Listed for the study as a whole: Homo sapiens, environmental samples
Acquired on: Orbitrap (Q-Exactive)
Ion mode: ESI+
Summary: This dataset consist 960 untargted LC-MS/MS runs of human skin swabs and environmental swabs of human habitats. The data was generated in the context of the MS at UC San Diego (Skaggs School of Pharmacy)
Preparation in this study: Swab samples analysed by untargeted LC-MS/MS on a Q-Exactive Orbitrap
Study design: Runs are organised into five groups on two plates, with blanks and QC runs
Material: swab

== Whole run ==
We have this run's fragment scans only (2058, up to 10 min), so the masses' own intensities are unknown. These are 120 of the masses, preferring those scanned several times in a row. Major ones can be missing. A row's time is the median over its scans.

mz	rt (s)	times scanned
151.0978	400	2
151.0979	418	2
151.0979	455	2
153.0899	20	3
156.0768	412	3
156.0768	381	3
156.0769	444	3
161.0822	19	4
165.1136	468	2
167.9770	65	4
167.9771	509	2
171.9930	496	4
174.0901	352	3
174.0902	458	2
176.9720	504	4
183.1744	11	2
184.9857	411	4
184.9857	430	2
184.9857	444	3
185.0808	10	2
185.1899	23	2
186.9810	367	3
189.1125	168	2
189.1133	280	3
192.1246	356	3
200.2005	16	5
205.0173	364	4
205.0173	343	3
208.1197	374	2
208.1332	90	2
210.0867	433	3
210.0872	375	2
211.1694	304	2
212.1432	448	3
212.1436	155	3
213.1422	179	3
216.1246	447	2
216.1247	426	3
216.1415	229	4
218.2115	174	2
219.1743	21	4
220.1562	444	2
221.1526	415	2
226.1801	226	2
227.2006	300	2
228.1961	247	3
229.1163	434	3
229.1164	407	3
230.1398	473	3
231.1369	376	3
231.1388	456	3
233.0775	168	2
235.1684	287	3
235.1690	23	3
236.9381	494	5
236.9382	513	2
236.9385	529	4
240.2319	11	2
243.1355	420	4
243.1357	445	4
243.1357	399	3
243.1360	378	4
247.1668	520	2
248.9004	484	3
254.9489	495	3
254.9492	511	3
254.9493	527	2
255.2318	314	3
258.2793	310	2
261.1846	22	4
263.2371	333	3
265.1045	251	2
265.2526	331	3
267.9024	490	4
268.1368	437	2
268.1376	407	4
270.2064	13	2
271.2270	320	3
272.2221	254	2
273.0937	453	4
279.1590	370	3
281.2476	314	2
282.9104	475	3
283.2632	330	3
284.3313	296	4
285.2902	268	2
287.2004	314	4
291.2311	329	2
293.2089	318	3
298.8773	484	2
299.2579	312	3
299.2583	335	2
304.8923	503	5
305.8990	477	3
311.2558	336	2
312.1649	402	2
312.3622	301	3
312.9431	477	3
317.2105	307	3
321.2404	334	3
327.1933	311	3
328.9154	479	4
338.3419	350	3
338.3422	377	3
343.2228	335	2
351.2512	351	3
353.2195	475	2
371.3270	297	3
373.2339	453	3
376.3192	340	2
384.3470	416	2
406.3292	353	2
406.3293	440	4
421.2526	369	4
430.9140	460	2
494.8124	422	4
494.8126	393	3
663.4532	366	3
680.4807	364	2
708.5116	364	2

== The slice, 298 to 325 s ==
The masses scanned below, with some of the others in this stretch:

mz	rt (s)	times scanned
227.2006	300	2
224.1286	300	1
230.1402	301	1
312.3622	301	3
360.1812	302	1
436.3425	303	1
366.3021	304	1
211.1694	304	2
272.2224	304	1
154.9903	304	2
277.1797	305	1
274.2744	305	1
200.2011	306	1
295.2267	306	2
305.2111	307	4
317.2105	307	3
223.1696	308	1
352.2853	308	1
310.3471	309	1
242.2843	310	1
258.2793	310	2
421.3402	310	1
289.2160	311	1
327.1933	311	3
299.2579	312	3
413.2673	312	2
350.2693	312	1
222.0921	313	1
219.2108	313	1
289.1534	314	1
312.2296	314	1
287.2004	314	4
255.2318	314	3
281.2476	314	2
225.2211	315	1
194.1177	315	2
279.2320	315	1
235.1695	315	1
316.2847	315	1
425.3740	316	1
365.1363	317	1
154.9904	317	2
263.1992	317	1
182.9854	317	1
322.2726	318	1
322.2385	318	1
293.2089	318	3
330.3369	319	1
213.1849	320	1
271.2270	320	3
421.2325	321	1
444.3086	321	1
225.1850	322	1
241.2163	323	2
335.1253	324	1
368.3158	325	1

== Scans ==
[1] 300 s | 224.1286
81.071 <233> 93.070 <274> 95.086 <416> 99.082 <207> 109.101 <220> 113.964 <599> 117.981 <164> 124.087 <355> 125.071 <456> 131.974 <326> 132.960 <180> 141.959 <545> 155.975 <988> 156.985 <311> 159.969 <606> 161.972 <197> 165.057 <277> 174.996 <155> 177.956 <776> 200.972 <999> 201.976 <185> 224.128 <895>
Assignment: Best ion formula, uncertain: C12H18NO3+. This spectrum alone may not be enough to confirm it. Some main peaks are unassigned, so the spectrum may be mixed.

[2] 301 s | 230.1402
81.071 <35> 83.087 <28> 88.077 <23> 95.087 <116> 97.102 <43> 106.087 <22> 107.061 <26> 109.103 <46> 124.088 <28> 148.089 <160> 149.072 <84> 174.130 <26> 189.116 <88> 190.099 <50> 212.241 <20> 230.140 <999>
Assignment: Best ion formula, uncertain: C12H16N5+. This spectrum alone may not be enough to confirm it.

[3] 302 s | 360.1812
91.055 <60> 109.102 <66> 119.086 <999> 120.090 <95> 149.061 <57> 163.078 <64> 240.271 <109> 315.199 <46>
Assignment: Best ion formula, uncertain: C20H26NO5+. This scan alone may not settle the call.
Assigned peaks:
91.055 C7H7+
109.102 C8H13+
119.086 C9H11+
149.061 C9H9O2+

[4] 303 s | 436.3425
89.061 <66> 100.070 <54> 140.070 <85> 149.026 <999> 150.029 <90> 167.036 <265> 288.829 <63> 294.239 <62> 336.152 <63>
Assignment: Ion formula C26H46NO4+; adduct and structure open. This scan alone may not settle the call.

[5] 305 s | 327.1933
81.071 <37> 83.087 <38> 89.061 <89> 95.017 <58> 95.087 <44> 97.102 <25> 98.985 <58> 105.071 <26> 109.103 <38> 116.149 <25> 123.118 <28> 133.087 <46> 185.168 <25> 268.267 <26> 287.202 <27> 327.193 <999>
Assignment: Ion C19H28NaO3+, likely [M+Na]+ of C19H28O3; structure open. Another ion of the same compound would help confirm this.
Assigned peaks:
81.071 C6H9+
83.087 C6H11+
95.087 C7H11+
97.102 C7H13+
105.071 C8H9+
123.118 C9H15+
287.202 C19H27O2+ (HNaO lost)
327.193 C19H28NaO3+ (precursor)

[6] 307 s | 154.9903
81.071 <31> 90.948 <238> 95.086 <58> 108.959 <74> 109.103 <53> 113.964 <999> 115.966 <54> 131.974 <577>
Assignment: Probably not a sample metabolite as such: iron adduct ion, FeC4H7N2O+.

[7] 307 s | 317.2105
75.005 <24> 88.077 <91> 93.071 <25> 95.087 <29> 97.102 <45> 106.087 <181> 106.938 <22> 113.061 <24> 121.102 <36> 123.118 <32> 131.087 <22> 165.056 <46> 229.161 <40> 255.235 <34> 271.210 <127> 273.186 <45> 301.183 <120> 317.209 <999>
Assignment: Small ions: 123.118 C9H15+, 121.102 C9H13+, 113.061 C6H9O2+, 106.087 C4H12NO2+, 93.071 C7H9+.

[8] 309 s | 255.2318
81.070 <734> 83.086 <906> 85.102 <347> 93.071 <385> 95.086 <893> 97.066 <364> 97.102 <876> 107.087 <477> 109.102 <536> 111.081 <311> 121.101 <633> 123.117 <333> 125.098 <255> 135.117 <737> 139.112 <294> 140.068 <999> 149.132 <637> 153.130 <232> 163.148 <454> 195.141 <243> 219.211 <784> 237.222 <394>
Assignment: Ion formula C16H31O2+; adduct and structure open.
Assigned peaks:
81.070 C6H9+
83.086 C6H11+
85.102 C6H13+
95.086 C7H11+
97.102 C7H13+
109.102 C8H13+
111.081 C7H11O+
121.101 C9H13+
123.117 C9H15+
135.117 C10H15+
139.112 C9H15O+
219.211 C16H27+ (2 H2O lost)
237.222 C16H29O+ (H2O lost)

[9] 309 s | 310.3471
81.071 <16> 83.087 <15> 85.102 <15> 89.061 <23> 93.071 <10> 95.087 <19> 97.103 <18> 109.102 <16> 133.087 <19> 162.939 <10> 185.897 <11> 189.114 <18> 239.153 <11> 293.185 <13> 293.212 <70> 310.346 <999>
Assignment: Small ions: 109.102 C8H13+, 93.071 C7H9+.

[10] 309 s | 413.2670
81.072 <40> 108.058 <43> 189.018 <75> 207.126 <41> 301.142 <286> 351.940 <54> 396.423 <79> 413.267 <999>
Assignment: Tentatively Dioctyl Phthalate, CCCCCCCCOC(=O)c1ccccc1C(=O)OCCCCCCCC or a related isomer (C24H38O4, [M+Na]+).
Assigned peaks:
108.058 C7H8O+•
301.142 C16H22NaO4+
413.267 C24H38NaO4+ (precursor)

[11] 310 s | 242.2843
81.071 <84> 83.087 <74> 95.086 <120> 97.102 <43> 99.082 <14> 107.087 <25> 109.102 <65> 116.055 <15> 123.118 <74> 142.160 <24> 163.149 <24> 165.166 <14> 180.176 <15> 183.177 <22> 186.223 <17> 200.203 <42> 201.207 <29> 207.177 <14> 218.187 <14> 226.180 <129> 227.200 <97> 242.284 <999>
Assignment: Best ion formula, uncertain: C16H36N+. This scan alone may not settle the call.

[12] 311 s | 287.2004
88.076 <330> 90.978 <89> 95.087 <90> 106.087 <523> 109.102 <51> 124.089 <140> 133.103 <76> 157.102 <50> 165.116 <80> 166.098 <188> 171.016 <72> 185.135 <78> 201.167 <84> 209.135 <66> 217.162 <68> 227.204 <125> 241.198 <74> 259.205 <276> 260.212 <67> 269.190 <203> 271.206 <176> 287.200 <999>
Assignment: Ion formula C19H27O2+; adduct and structure open. This scan alone may not settle the call.

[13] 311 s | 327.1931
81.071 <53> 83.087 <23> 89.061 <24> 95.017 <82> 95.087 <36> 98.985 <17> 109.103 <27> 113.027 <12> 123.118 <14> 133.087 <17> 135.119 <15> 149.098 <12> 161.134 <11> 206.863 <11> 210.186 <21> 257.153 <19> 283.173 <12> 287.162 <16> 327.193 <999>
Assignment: Ion formula C19H28NaO3+; adduct and structure open. Another ion of the same compound would help confirm this.

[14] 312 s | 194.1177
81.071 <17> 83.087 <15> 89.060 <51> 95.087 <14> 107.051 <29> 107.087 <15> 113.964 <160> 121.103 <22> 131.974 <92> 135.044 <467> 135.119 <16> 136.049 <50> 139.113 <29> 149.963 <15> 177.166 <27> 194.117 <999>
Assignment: Ion formula C11H16NO2+; adduct and structure open. This scan alone may not settle the call.
Assigned peaks:
135.044 C8H7O2+ (C3H9N lost)
194.117 C11H16NO2+ (precursor)

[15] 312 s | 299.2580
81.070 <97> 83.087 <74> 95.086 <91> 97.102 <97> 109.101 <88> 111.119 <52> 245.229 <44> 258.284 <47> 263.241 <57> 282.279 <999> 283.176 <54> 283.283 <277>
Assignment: Ion formula C18H35O3+; adduct and structure open. This scan alone may not settle the call. Some main peaks are unassigned, so the spectrum may be mixed.

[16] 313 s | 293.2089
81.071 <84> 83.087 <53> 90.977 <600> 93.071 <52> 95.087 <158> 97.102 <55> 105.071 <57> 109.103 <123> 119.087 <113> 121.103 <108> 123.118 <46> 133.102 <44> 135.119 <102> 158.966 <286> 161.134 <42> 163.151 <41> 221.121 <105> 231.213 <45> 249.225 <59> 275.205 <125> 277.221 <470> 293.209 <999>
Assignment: Best ion formula, uncertain: C16H30NaO3+. Another ion of the same compound would help confirm this. Some main peaks are unassigned, so the spectrum may be mixed.

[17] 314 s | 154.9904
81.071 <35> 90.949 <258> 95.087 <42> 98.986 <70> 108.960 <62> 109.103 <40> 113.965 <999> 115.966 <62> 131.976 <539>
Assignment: Reads as inorganic or metal-containing ion.

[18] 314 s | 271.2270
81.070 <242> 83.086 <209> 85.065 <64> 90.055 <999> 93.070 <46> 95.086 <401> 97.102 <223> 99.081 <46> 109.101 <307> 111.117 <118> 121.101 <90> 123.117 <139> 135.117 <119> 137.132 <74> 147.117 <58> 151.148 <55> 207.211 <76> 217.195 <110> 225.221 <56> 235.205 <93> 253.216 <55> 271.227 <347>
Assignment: Ion C16H31O3+, likely [M+H]+ of C16H30O3; structure open.
Assigned peaks:
81.070 C6H9+
83.086 C6H11+
85.065 C5H9O+
93.070 C7H9+
95.086 C7H11+
97.102 C7H13+
99.081 C6H11O+
109.101 C8H13+
111.117 C8H15+
121.101 C9H13+
123.117 C9H15+
135.117 C10H15+
137.132 C10H17+
147.117 C11H15+
151.148 C11H19+
271.227 C16H31O3+ (precursor)

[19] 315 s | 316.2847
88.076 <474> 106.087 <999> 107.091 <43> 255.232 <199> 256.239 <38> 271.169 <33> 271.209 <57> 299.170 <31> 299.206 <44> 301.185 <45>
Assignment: Ion C18H38NO3+, likely [M+H]+ of C18H37NO3; structure open. This scan alone may not settle the call.
Assigned peaks:
88.076 C4H10NO+
106.087 C4H12NO2+

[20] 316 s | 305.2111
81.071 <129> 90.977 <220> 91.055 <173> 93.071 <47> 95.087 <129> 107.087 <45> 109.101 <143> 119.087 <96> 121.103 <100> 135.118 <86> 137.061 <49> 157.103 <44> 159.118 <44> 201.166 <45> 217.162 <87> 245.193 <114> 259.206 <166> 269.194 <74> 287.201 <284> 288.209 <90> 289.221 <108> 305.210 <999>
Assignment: Appears at about the same time as scan 5, and together they fit one molecule, C19H28O3, as [M+Na]+ there and [M+H]+ here. From this scan alone: Mass differences fit H2O to 287.201, CH2O2 to 259.206. Small ions: 137.061 C8H9O2+, 109.101 C8H13+, 93.071 C7H9+, 91.055 C7H7+.

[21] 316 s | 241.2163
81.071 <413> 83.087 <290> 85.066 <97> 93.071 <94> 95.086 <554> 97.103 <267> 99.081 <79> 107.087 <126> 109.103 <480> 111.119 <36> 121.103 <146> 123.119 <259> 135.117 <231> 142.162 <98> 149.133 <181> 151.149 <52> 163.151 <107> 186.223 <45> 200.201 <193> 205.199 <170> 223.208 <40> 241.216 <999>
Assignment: Ion formula C15H29O2+; adduct and structure open. Another ion of the same compound would help confirm this.

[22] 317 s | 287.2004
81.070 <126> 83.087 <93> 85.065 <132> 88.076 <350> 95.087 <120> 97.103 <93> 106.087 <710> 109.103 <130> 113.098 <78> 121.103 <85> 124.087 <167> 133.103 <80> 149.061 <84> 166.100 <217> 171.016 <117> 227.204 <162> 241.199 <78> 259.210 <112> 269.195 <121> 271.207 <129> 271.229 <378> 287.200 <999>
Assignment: Best ion formula, uncertain: C19H27O2+. This scan alone may not settle the call. Some main peaks are unassigned, so the spectrum may be mixed.

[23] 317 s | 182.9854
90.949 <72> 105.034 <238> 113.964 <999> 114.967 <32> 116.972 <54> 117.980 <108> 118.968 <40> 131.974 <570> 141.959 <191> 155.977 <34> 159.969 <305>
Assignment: Reads as inorganic or metal-containing ion.

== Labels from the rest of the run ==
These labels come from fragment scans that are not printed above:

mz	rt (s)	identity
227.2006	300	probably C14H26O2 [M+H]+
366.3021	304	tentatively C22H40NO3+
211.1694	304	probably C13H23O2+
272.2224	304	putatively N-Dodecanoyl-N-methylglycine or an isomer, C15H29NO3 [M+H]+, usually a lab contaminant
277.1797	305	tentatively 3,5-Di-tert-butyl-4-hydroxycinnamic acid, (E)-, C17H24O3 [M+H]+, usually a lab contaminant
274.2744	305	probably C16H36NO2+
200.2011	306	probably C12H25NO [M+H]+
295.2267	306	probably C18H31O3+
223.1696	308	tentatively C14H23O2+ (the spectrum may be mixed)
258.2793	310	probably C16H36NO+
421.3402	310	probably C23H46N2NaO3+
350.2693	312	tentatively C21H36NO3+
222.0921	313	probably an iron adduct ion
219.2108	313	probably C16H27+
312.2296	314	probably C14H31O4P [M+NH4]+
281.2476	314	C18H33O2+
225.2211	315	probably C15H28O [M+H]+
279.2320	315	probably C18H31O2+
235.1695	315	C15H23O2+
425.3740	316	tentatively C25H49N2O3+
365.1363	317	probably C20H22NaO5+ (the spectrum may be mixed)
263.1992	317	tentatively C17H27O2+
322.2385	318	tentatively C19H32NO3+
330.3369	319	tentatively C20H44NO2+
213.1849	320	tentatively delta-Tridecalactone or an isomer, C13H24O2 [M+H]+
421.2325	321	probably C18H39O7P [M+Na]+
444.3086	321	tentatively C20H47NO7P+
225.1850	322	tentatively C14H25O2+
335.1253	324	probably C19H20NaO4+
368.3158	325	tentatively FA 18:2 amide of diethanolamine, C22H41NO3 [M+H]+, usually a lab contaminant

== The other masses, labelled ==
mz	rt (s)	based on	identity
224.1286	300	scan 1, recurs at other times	tentatively C12H18NO3+ (the spectrum may be mixed) (perhaps background, or a peak's tail)
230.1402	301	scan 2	tentatively C12H16N5+
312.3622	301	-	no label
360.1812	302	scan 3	tentatively C20H26NO5+
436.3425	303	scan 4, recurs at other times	probably C26H46NO4+ (perhaps background, or a peak's tail)
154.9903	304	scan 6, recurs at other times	probably an iron adduct ion (perhaps background, or a peak's tail)
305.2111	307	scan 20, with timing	probably [M+H]+ of the molecule that gives 327.1933 (C19H28O3)
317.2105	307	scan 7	no label
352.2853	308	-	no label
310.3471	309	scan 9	no label
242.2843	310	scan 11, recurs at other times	tentatively C16H36N+ (perhaps background, or a peak's tail)
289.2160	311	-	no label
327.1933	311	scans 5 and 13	probably C19H28O3 [M+Na]+
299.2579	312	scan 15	probably C18H35O3+ (the spectrum may be mixed)
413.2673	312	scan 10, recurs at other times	tentatively Dioctyl Phthalate or an isomer, C24H38O4 [M+Na]+, usually a lab contaminant (perhaps background, or a peak's tail)
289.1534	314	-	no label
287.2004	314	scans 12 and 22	probably C19H27O2+
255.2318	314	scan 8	C16H31O2+
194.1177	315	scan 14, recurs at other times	probably C11H16NO2+ (perhaps background, or a peak's tail)
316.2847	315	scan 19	probably C18H37NO3 [M+H]+
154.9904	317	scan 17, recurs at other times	probably an inorganic or metal-containing ion (perhaps background, or a peak's tail)
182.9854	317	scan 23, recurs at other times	probably an inorganic or metal-containing ion (perhaps background, or a peak's tail)
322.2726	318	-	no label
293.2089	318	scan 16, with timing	probably [M+Na]+ of the molecule that gives 271.2270 (C16H30O3)
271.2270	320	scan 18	probably C16H30O3 [M+H]+
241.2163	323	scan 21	probably C15H29O2+

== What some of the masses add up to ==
- At 311 s, 2 masses probably come from one molecule, C19H28O3: 327.1933 [M+Na]+ and 305.2111 [M+H]+.
- At 320 s, 2 masses probably come from one molecule, C16H30O3: 271.2270 [M+H]+ and 293.2089 [M+Na]+.